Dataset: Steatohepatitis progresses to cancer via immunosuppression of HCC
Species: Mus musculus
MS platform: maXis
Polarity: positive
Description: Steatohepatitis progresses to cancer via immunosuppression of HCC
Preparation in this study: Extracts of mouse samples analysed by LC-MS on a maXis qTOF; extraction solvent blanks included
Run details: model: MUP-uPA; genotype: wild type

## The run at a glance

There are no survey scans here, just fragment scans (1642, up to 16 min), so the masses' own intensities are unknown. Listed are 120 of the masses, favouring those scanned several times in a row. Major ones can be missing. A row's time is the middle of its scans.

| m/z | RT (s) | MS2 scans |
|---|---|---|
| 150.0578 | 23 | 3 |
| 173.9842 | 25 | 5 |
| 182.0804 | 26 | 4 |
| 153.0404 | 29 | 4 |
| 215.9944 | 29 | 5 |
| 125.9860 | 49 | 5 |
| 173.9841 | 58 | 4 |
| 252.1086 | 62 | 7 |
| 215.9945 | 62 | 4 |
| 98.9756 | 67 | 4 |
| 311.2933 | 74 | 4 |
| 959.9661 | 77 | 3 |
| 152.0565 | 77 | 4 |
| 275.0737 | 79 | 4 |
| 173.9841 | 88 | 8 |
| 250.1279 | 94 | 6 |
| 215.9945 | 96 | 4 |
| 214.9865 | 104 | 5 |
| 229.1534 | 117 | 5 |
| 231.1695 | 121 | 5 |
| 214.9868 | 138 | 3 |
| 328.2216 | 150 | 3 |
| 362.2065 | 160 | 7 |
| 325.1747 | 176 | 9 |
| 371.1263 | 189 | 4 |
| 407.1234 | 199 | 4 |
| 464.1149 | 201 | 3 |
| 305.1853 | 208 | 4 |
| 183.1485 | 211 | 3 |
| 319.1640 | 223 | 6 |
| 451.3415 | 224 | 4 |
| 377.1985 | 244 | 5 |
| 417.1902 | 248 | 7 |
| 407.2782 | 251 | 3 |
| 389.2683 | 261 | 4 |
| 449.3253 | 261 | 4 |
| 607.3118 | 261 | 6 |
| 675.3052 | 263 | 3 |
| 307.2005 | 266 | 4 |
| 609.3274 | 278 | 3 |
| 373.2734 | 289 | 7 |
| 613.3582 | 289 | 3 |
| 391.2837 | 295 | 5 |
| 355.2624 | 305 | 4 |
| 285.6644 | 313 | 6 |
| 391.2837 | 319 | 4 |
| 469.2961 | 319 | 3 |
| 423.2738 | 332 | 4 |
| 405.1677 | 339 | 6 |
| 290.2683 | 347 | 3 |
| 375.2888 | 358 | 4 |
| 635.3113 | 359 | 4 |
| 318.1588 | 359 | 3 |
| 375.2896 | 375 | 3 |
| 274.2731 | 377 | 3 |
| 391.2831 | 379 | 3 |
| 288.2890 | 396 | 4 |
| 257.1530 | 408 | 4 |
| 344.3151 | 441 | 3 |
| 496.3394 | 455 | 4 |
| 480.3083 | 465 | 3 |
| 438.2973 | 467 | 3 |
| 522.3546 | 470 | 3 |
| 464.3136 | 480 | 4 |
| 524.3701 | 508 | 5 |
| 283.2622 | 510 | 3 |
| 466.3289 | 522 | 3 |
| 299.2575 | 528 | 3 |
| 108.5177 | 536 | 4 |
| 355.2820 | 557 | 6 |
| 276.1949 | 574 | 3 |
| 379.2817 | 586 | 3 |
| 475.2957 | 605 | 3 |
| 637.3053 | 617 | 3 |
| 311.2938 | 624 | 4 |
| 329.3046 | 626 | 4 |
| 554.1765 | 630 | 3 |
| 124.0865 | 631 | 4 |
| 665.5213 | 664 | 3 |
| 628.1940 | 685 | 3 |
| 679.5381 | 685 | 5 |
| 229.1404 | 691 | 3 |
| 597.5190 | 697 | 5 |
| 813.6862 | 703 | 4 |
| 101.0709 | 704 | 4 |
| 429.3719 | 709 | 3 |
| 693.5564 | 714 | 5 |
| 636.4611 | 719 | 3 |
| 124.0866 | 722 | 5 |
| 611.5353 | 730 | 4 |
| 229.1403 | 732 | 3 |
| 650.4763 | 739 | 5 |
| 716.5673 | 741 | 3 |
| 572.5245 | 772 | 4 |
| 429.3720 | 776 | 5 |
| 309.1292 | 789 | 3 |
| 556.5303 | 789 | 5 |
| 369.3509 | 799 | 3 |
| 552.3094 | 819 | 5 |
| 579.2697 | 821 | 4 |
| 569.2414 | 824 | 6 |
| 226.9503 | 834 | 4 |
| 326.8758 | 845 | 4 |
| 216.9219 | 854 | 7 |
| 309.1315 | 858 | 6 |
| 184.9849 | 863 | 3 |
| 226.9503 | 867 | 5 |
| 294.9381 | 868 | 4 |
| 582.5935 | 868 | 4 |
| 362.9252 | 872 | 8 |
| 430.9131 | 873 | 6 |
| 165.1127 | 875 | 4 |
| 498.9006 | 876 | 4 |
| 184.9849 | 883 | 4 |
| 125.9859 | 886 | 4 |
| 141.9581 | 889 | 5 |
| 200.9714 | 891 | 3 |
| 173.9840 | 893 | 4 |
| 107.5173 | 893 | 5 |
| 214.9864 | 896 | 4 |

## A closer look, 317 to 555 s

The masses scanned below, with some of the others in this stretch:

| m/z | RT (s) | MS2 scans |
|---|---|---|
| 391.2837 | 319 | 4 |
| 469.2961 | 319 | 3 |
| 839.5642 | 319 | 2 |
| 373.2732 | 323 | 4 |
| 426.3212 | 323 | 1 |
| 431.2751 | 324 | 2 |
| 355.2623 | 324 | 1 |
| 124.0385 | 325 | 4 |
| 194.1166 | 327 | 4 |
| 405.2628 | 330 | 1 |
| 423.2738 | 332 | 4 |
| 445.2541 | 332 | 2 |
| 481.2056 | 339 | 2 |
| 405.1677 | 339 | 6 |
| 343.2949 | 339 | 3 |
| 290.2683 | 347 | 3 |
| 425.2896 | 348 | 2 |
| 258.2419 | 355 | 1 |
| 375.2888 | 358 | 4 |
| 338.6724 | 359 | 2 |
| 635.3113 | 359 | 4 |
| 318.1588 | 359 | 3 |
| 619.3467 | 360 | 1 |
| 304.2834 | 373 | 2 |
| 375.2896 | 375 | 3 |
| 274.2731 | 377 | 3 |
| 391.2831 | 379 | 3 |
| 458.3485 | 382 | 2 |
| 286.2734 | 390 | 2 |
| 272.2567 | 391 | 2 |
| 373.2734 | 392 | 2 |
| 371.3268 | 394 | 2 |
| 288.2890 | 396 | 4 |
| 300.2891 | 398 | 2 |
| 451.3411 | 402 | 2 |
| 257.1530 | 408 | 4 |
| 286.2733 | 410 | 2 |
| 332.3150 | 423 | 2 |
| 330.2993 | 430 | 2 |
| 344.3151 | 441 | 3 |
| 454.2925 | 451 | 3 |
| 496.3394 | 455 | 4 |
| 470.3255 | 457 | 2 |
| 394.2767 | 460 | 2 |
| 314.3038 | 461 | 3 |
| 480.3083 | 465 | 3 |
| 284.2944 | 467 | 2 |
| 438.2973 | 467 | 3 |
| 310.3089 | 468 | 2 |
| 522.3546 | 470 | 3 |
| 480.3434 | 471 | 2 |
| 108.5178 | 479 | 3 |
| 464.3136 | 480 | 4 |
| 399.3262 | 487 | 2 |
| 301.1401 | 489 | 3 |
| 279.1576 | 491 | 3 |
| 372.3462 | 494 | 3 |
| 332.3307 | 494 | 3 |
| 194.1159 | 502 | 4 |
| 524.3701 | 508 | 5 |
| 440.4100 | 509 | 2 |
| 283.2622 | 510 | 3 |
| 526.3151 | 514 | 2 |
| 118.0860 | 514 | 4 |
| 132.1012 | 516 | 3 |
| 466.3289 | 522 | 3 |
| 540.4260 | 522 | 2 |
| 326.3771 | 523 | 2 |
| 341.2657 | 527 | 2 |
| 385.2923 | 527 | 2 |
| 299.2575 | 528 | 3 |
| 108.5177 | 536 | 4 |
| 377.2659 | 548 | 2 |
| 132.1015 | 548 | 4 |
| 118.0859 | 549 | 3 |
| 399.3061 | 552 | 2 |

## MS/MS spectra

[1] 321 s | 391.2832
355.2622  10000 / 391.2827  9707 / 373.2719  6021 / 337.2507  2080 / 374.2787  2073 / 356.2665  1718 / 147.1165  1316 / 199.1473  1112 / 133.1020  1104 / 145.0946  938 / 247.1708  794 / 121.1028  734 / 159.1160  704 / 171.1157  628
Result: Tentative: 3a,7k-chenodeoxy-cholic-acid (C24H38O4, [M+H]+), CC12CCC3C(C(=O)CC4CC(O)CCC43C)C1CCC2C(C)CCC(=O)O, or a close isomer.

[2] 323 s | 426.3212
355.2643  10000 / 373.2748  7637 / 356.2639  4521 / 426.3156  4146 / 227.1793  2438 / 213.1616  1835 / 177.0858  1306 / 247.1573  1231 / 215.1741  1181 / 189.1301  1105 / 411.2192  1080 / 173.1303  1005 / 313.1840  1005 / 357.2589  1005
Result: [M+NH4]+ of C24H40O5; a weak lead is cholic acid, CC(CCC(=O)O)C1CCC2C3C(O)CC4CC(O)CCC4(C)C3CC(O)C12C or something close to it. Class: Steroids and steroid derivatives.
Chance of each structure for C24H40O5 [M+NH4]+:
- 0.35 cholic acid, CC(CCC(=O)O)C1CCC2C3C(O)CC4CC(O)CCC4(C)C3CC(O)C12C
- 0.04 1,3,12-Trihydroxycholan-24-oic acid, CC(CCC(=O)O)C1CCC2C3CCC4CC(O)CC(O)C4(C)C3CC(O)C12C
- 0.03 1beta,3alpha,7alpha-Trihydroxy-5beta-cholan-24-oic Acid, CC(CCC(=O)O)C1CCC2C3C(O)CC4CC(O)CC(O)C4(C)C3CCC12C
- 0.58 something else

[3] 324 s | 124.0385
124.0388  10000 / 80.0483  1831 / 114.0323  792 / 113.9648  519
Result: [M+H]+ of C6H5NO2, probably nicotinic acid, O=C(O)c1cccnc1. A better scan would help confirm this.
Chance of each structure for C6H5NO2 [M+H]+:
- 0.74 nicotinic acid, O=C(O)c1cccnc1
- 0.07 Isonicotinic acid, O=C(O)c1ccncc1
- 0.19 something else

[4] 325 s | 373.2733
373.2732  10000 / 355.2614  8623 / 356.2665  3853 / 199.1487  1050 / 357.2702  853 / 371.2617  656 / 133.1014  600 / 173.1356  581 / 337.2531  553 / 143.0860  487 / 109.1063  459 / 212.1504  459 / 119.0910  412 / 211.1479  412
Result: Appears at about the same time as scan 1, and together they fit one molecule, C24H38O4, as [M+H]+ there and [M+H-H2O]+ here. That would make the ion C24H37O3+.

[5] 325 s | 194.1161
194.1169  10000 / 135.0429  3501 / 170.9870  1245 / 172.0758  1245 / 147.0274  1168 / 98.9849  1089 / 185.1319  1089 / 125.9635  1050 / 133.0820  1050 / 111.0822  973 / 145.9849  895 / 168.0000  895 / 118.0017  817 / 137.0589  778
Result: Ion formula C11H16NO2+; adduct and structure open. A better scan would help confirm this.

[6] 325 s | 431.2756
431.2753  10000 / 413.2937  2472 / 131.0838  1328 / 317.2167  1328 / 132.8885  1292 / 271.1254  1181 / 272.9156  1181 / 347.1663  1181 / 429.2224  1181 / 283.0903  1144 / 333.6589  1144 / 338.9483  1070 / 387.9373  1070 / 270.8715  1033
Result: Appears at about the same time as scan 2, and together they fit one molecule, C24H40O5, as [M+NH4]+ there and [M+Na]+ here. That would make the ion C24H40NaO5+.

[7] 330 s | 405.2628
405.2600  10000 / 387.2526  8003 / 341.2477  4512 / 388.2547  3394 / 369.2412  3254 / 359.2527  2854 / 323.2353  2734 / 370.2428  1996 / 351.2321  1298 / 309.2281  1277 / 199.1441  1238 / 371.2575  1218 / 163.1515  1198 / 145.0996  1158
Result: Ion formula C24H37O5+; adduct and structure open.
Chance of each structure for C24H36O5 [M+H]+:
- 0.21 2beta,3beta-Dihydroxy-6-oxo-5alpha-chol-7-en-24-oic acid, CC(CCC(=O)O)C1CCC2C3=CC(=O)C4CC(O)C(O)CC4(C)C3CCC21C
- 0.03 3alpha-Hydroxy-1,7-dioxo-5beta-cholan-24-oic Acid, CC(CCC(=O)O)C1CCC2C3C(=O)CC4CC(O)CC(=O)C4(C)C3CCC12C
- 0.76 something else

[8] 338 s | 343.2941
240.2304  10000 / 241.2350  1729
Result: Ion formula C19H39N2O3+; adduct and structure open.

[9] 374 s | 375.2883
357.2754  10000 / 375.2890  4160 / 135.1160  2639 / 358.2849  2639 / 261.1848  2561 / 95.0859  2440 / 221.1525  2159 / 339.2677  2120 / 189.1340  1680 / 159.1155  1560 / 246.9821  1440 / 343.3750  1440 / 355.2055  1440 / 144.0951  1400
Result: Peaks explained: 357.2754 C24H37O2+, 135.1160 C10H15+. Ion formula C24H39O3+; adduct and structure open.

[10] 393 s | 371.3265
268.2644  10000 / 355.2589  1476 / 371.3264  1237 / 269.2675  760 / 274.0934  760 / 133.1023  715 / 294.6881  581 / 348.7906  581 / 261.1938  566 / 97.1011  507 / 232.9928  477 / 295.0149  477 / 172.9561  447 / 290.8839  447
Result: Assigned ions: 268.2644 C17H34NO+, 133.1023 C10H13+, 97.1011 C7H13+. Ion formula C21H43N2O3+; adduct and structure open.

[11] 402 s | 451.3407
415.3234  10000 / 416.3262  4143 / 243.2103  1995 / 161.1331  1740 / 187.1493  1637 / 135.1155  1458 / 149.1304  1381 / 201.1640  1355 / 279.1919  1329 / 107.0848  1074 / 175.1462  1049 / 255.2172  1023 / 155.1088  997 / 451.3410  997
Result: Ion formula C27H47O5+; adduct and structure open.

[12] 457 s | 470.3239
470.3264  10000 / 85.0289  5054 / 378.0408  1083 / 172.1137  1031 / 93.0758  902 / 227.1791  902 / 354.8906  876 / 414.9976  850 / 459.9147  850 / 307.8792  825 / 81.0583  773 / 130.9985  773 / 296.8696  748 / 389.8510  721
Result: Ion formula probably C27H45NNaO4+. Another ion of the same compound would help confirm this.

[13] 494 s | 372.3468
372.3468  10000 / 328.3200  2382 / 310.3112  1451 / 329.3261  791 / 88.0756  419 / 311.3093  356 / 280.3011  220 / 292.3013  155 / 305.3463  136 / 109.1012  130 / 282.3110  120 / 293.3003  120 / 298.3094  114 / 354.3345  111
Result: Ion formula C22H46NO3+; adduct and structure open.

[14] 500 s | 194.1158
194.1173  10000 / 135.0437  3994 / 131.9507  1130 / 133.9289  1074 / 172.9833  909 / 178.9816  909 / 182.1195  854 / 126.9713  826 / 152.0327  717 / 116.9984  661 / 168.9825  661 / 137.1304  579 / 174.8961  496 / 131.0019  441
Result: Ion formula C11H16NO2+; adduct and structure open. A better scan would help confirm this.

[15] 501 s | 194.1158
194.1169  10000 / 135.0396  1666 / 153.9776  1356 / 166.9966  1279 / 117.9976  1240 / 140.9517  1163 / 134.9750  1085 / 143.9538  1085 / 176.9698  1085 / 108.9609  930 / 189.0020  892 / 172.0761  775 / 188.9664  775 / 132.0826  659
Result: Ion formula C11H16NO2+; adduct and structure open. A better scan would help confirm this.

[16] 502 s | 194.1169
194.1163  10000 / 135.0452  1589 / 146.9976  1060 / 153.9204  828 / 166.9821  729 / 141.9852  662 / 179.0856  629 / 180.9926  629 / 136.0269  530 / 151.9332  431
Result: Ion formula C11H16NO2+; adduct and structure open. A better scan would help confirm this.

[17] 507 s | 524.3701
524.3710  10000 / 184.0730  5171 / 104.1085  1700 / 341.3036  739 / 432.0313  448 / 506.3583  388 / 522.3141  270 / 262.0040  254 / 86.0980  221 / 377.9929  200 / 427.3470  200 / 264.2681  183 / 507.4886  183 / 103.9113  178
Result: Fragment formulas: 341.3036 C21H41O3+, 184.0730 C5H15NO4P+, 104.1085 C5H14NO+. Ion formula C26H55NO7P+; adduct and structure open. Class: Glycerophospholipids.

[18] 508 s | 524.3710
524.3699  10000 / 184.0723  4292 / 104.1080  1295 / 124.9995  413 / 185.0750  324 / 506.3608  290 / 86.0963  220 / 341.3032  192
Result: Fragment formulas: 184.0723 C5H15NO4P+, 104.1080 C5H14NO+. [M+H]+ of LPC 18:0, C26H54NO7P (rule-based lipid annotation).

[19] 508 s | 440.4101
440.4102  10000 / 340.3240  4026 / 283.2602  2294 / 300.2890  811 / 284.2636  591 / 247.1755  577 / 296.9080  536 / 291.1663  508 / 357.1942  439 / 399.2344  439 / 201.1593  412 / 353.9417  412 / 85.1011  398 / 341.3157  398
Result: Fragments: 340.3240 C21H42NO2+, 300.2890 C18H38NO2+, 283.2602 C18H35O2+, 85.1011 C6H13+. Ion formula probably C27H54NO3+.

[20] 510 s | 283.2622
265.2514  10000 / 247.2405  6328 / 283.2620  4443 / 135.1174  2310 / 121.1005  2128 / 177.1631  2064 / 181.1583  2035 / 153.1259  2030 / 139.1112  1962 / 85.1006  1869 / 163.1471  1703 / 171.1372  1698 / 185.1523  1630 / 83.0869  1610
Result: Ion formula C18H35O2+; adduct and structure open.

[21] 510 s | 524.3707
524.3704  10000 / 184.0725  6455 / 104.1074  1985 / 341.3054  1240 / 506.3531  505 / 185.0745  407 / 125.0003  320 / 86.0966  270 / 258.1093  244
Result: Fragments: 341.3054 C21H41O3+, 184.0725 C5H15NO4P+, 104.1074 C5H14NO+. Level 3: LPC 18:0 | C26H54NO7P | [M+H]+. The spectrum gives chain length, not branching or attachment site.

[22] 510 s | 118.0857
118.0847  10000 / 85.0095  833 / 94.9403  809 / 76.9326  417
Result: Ion formula probably C5H12NO2+. A better scan would help confirm this.

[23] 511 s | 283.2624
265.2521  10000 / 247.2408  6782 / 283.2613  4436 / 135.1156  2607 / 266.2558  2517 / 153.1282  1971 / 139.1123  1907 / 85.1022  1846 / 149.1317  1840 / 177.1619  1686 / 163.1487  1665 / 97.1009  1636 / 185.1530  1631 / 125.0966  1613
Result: Ion formula C18H35O2+; adduct and structure open.

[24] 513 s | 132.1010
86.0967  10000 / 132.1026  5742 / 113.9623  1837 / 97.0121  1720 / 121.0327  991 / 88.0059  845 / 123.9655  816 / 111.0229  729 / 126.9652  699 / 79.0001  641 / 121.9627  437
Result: Likely formula C6H13NO2 ([M+H]+, ion C6H14NO2+). A better scan would help confirm this.
Chance of each structure for C6H13NO2 [M+H]+:
- 0.31 Leucine, CC(C)CC(N)C(=O)O
- 0.04 Isoleucine, CCC(C)C(N)C(=O)O
- 0.65 something else

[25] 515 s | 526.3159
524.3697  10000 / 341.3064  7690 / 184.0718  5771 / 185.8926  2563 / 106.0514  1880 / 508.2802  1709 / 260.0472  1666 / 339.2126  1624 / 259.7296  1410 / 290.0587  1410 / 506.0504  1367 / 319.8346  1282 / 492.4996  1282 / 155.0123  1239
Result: Ion formula C24H49NO9P+; adduct and structure open. A better scan would help confirm this. Much of the strong signal is not assigned to this ion.

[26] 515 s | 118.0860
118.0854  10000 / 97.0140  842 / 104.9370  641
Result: Ion formula probably C5H12NO2+. A better scan would help confirm this.

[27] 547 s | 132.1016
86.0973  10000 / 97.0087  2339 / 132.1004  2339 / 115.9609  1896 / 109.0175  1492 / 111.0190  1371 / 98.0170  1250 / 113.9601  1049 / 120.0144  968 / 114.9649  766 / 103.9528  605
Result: Likely formula C6H13NO2 ([M+H]+, ion C6H14NO2+).
Chance of each structure for C6H13NO2 [M+H]+:
- 0.50 Leucine, CC(C)CC(N)C(=O)O
- 0.07 Isoleucine, CCC(C)C(N)C(=O)O
- 0.43 something else

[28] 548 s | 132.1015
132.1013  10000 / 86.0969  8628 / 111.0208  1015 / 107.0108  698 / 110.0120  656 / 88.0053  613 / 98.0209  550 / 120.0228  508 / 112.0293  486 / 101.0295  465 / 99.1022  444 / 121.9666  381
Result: Likely formula C6H13NO2 ([M+H]+, ion C6H14NO2+). Class: Carboxylic acids and derivatives.
Chance of each structure for C6H13NO2 [M+H]+:
- 0.48 Leucine, CC(C)CC(N)C(=O)O
- 0.07 Isoleucine, CCC(C)C(N)C(=O)O
- 0.45 something else

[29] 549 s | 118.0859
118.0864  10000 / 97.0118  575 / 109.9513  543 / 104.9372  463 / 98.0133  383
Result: Ion formula probably C5H12NO2+.

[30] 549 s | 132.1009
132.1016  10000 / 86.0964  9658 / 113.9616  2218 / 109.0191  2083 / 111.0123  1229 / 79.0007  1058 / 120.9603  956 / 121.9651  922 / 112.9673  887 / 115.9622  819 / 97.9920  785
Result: Likely formula C6H13NO2 ([M+H]+, ion C6H14NO2+). Class: Carboxylic acids and derivatives.
Chance of each structure for C6H13NO2 [M+H]+:
- 0.13 Leucine, CC(C)CC(N)C(=O)O
- 0.05 Isoleucine, CCC(C)C(N)C(=O)O
- 0.82 something else

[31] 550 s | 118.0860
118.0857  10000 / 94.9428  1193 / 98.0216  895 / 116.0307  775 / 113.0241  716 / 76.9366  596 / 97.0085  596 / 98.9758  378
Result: Ion formula probably C5H12NO2+.

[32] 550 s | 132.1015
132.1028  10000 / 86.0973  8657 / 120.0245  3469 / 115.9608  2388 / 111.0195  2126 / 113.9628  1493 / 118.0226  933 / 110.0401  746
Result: Likely formula C6H13NO2 ([M+H]+, ion C6H14NO2+).

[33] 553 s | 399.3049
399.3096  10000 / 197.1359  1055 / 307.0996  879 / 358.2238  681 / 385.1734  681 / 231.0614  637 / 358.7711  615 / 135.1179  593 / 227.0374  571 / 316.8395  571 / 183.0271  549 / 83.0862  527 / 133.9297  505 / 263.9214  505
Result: Fragments with one fitting formula: 135.1179 C10H15+, 83.0862 C6H11+.

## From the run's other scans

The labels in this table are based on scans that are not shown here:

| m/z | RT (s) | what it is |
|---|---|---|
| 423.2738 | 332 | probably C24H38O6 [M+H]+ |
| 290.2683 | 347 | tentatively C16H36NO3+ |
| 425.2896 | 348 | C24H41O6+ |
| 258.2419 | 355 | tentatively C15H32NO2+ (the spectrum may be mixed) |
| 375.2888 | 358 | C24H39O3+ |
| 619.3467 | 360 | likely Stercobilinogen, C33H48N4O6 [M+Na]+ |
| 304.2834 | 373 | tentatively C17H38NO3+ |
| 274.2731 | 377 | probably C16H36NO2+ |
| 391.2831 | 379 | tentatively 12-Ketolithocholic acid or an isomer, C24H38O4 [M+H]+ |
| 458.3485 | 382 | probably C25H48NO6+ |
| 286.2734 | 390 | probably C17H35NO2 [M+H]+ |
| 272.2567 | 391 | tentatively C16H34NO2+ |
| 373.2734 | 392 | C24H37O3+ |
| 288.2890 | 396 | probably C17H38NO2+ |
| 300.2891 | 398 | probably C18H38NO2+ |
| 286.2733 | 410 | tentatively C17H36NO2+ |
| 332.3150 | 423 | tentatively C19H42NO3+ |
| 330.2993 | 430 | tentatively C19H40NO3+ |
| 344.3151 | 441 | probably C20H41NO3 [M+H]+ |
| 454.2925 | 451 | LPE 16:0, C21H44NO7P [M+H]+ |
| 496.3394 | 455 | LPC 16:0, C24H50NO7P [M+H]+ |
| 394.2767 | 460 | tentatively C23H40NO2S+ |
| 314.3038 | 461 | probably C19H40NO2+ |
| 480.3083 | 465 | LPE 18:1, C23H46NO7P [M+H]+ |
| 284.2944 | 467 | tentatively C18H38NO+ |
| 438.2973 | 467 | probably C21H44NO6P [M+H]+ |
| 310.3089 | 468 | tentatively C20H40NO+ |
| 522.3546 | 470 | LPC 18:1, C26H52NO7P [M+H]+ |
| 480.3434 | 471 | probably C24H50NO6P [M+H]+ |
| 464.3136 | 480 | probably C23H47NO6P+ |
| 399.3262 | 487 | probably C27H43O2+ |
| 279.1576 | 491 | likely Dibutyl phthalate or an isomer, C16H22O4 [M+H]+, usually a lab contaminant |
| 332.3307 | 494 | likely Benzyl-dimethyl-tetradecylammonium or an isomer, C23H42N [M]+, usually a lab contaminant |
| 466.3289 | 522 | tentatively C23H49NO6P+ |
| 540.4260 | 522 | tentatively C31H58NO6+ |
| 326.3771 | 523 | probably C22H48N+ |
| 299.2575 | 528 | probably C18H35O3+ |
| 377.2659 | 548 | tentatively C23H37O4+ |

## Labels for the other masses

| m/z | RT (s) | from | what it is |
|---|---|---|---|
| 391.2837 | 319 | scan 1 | tentatively 3a,7k-chenodeoxy-cholic-acid or an isomer, C24H38O4 [M+H]+ |
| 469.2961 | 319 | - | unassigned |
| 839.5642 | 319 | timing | probably [2M+Na]+ of the molecule that gives 426.3212 (tentatively cholic acid or an isomer) |
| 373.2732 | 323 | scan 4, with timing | probably [M+H-H2O]+ of the molecule that gives 391.2837 (tentatively 3a,7k-chenodeoxy-cholic-acid or an isomer) |
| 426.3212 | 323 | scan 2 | tentatively cholic acid or an isomer, C24H40O5 [M+NH4]+ |
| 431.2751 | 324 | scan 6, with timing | probably [M+Na]+ of the molecule that gives 426.3212 (tentatively cholic acid or an isomer) |
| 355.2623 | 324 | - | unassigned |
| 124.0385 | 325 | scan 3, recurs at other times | likely nicotinic acid, C6H5NO2 [M+H]+ (perhaps background, or a peak's tail) |
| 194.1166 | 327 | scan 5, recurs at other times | probably C11H16NO2+ (perhaps background, or a peak's tail) |
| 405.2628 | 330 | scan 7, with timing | probably [M+H-H2O]+ of the molecule that gives 423.2738 (C24H38O6) |
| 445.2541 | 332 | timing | probably [M+Na]+ of the molecule that gives 423.2738 (C24H38O6) |
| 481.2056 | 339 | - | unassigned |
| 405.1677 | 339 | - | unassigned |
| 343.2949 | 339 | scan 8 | C19H39N2O3+ |
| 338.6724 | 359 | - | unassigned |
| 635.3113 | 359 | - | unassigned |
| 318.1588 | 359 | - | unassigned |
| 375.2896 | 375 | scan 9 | C24H39O3+ |
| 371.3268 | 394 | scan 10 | C21H43N2O3+ |
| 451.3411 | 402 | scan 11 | C27H47O5+ |
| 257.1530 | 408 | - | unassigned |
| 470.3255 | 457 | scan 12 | tentatively C27H45NNaO4+ |
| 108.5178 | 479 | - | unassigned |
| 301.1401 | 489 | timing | probably [M+Na]+ of the molecule that gives 279.1576 (likely Dibutyl phthalate or an isomer), usually a lab contaminant |
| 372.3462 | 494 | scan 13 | C22H46NO3+ |
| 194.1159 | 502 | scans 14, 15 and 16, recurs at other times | probably C11H16NO2+ (perhaps background, or a peak's tail) |
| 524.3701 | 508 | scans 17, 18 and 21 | LPC 18:0, C26H54NO7P [M+H]+ |
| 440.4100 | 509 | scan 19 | tentatively C27H54NO3+ |
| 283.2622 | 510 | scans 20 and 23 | C18H35O2+ |
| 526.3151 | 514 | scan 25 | probably C24H49NO9P+ (the spectrum may be mixed) |
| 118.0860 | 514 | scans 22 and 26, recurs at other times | tentatively C5H12NO2+ (perhaps background, or a peak's tail) |
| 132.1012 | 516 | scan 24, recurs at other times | probably C6H13NO2 [M+H]+ (perhaps background, or a peak's tail) |
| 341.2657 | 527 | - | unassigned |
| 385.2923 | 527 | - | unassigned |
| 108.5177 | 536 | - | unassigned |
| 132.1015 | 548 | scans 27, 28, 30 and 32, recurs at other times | probably C6H13NO2 [M+H]+ (perhaps background, or a peak's tail) |
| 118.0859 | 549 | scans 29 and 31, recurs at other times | tentatively C5H12NO2+ (perhaps background, or a peak's tail) |
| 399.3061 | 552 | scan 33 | unassigned |

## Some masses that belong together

- At 319 s, 2 masses probably come from one molecule, tentatively 3a,7k-chenodeoxy-cholic-acid or an isomer (C24H38O4): 391.2837 [M+H]+ and 373.2732 [M+H-H2O]+.
- At 323 s, 3 masses probably come from one molecule, tentatively cholic acid or an isomer (C24H40O5): 426.3212 [M+NH4]+, 431.2751 [M+Na]+ and 839.5642 [2M+Na]+.
- At 332 s, 3 masses probably come from one molecule, C24H38O6: 423.2738 [M+H]+, 445.2541 [M+Na]+ and 405.2628 [M+H-H2O]+.
- At 491 s, 2 masses probably come from one molecule, likely Dibutyl phthalate or an isomer (C16H22O4), usually a lab contaminant: 279.1576 [M+H]+ and 301.1401 [M+Na]+.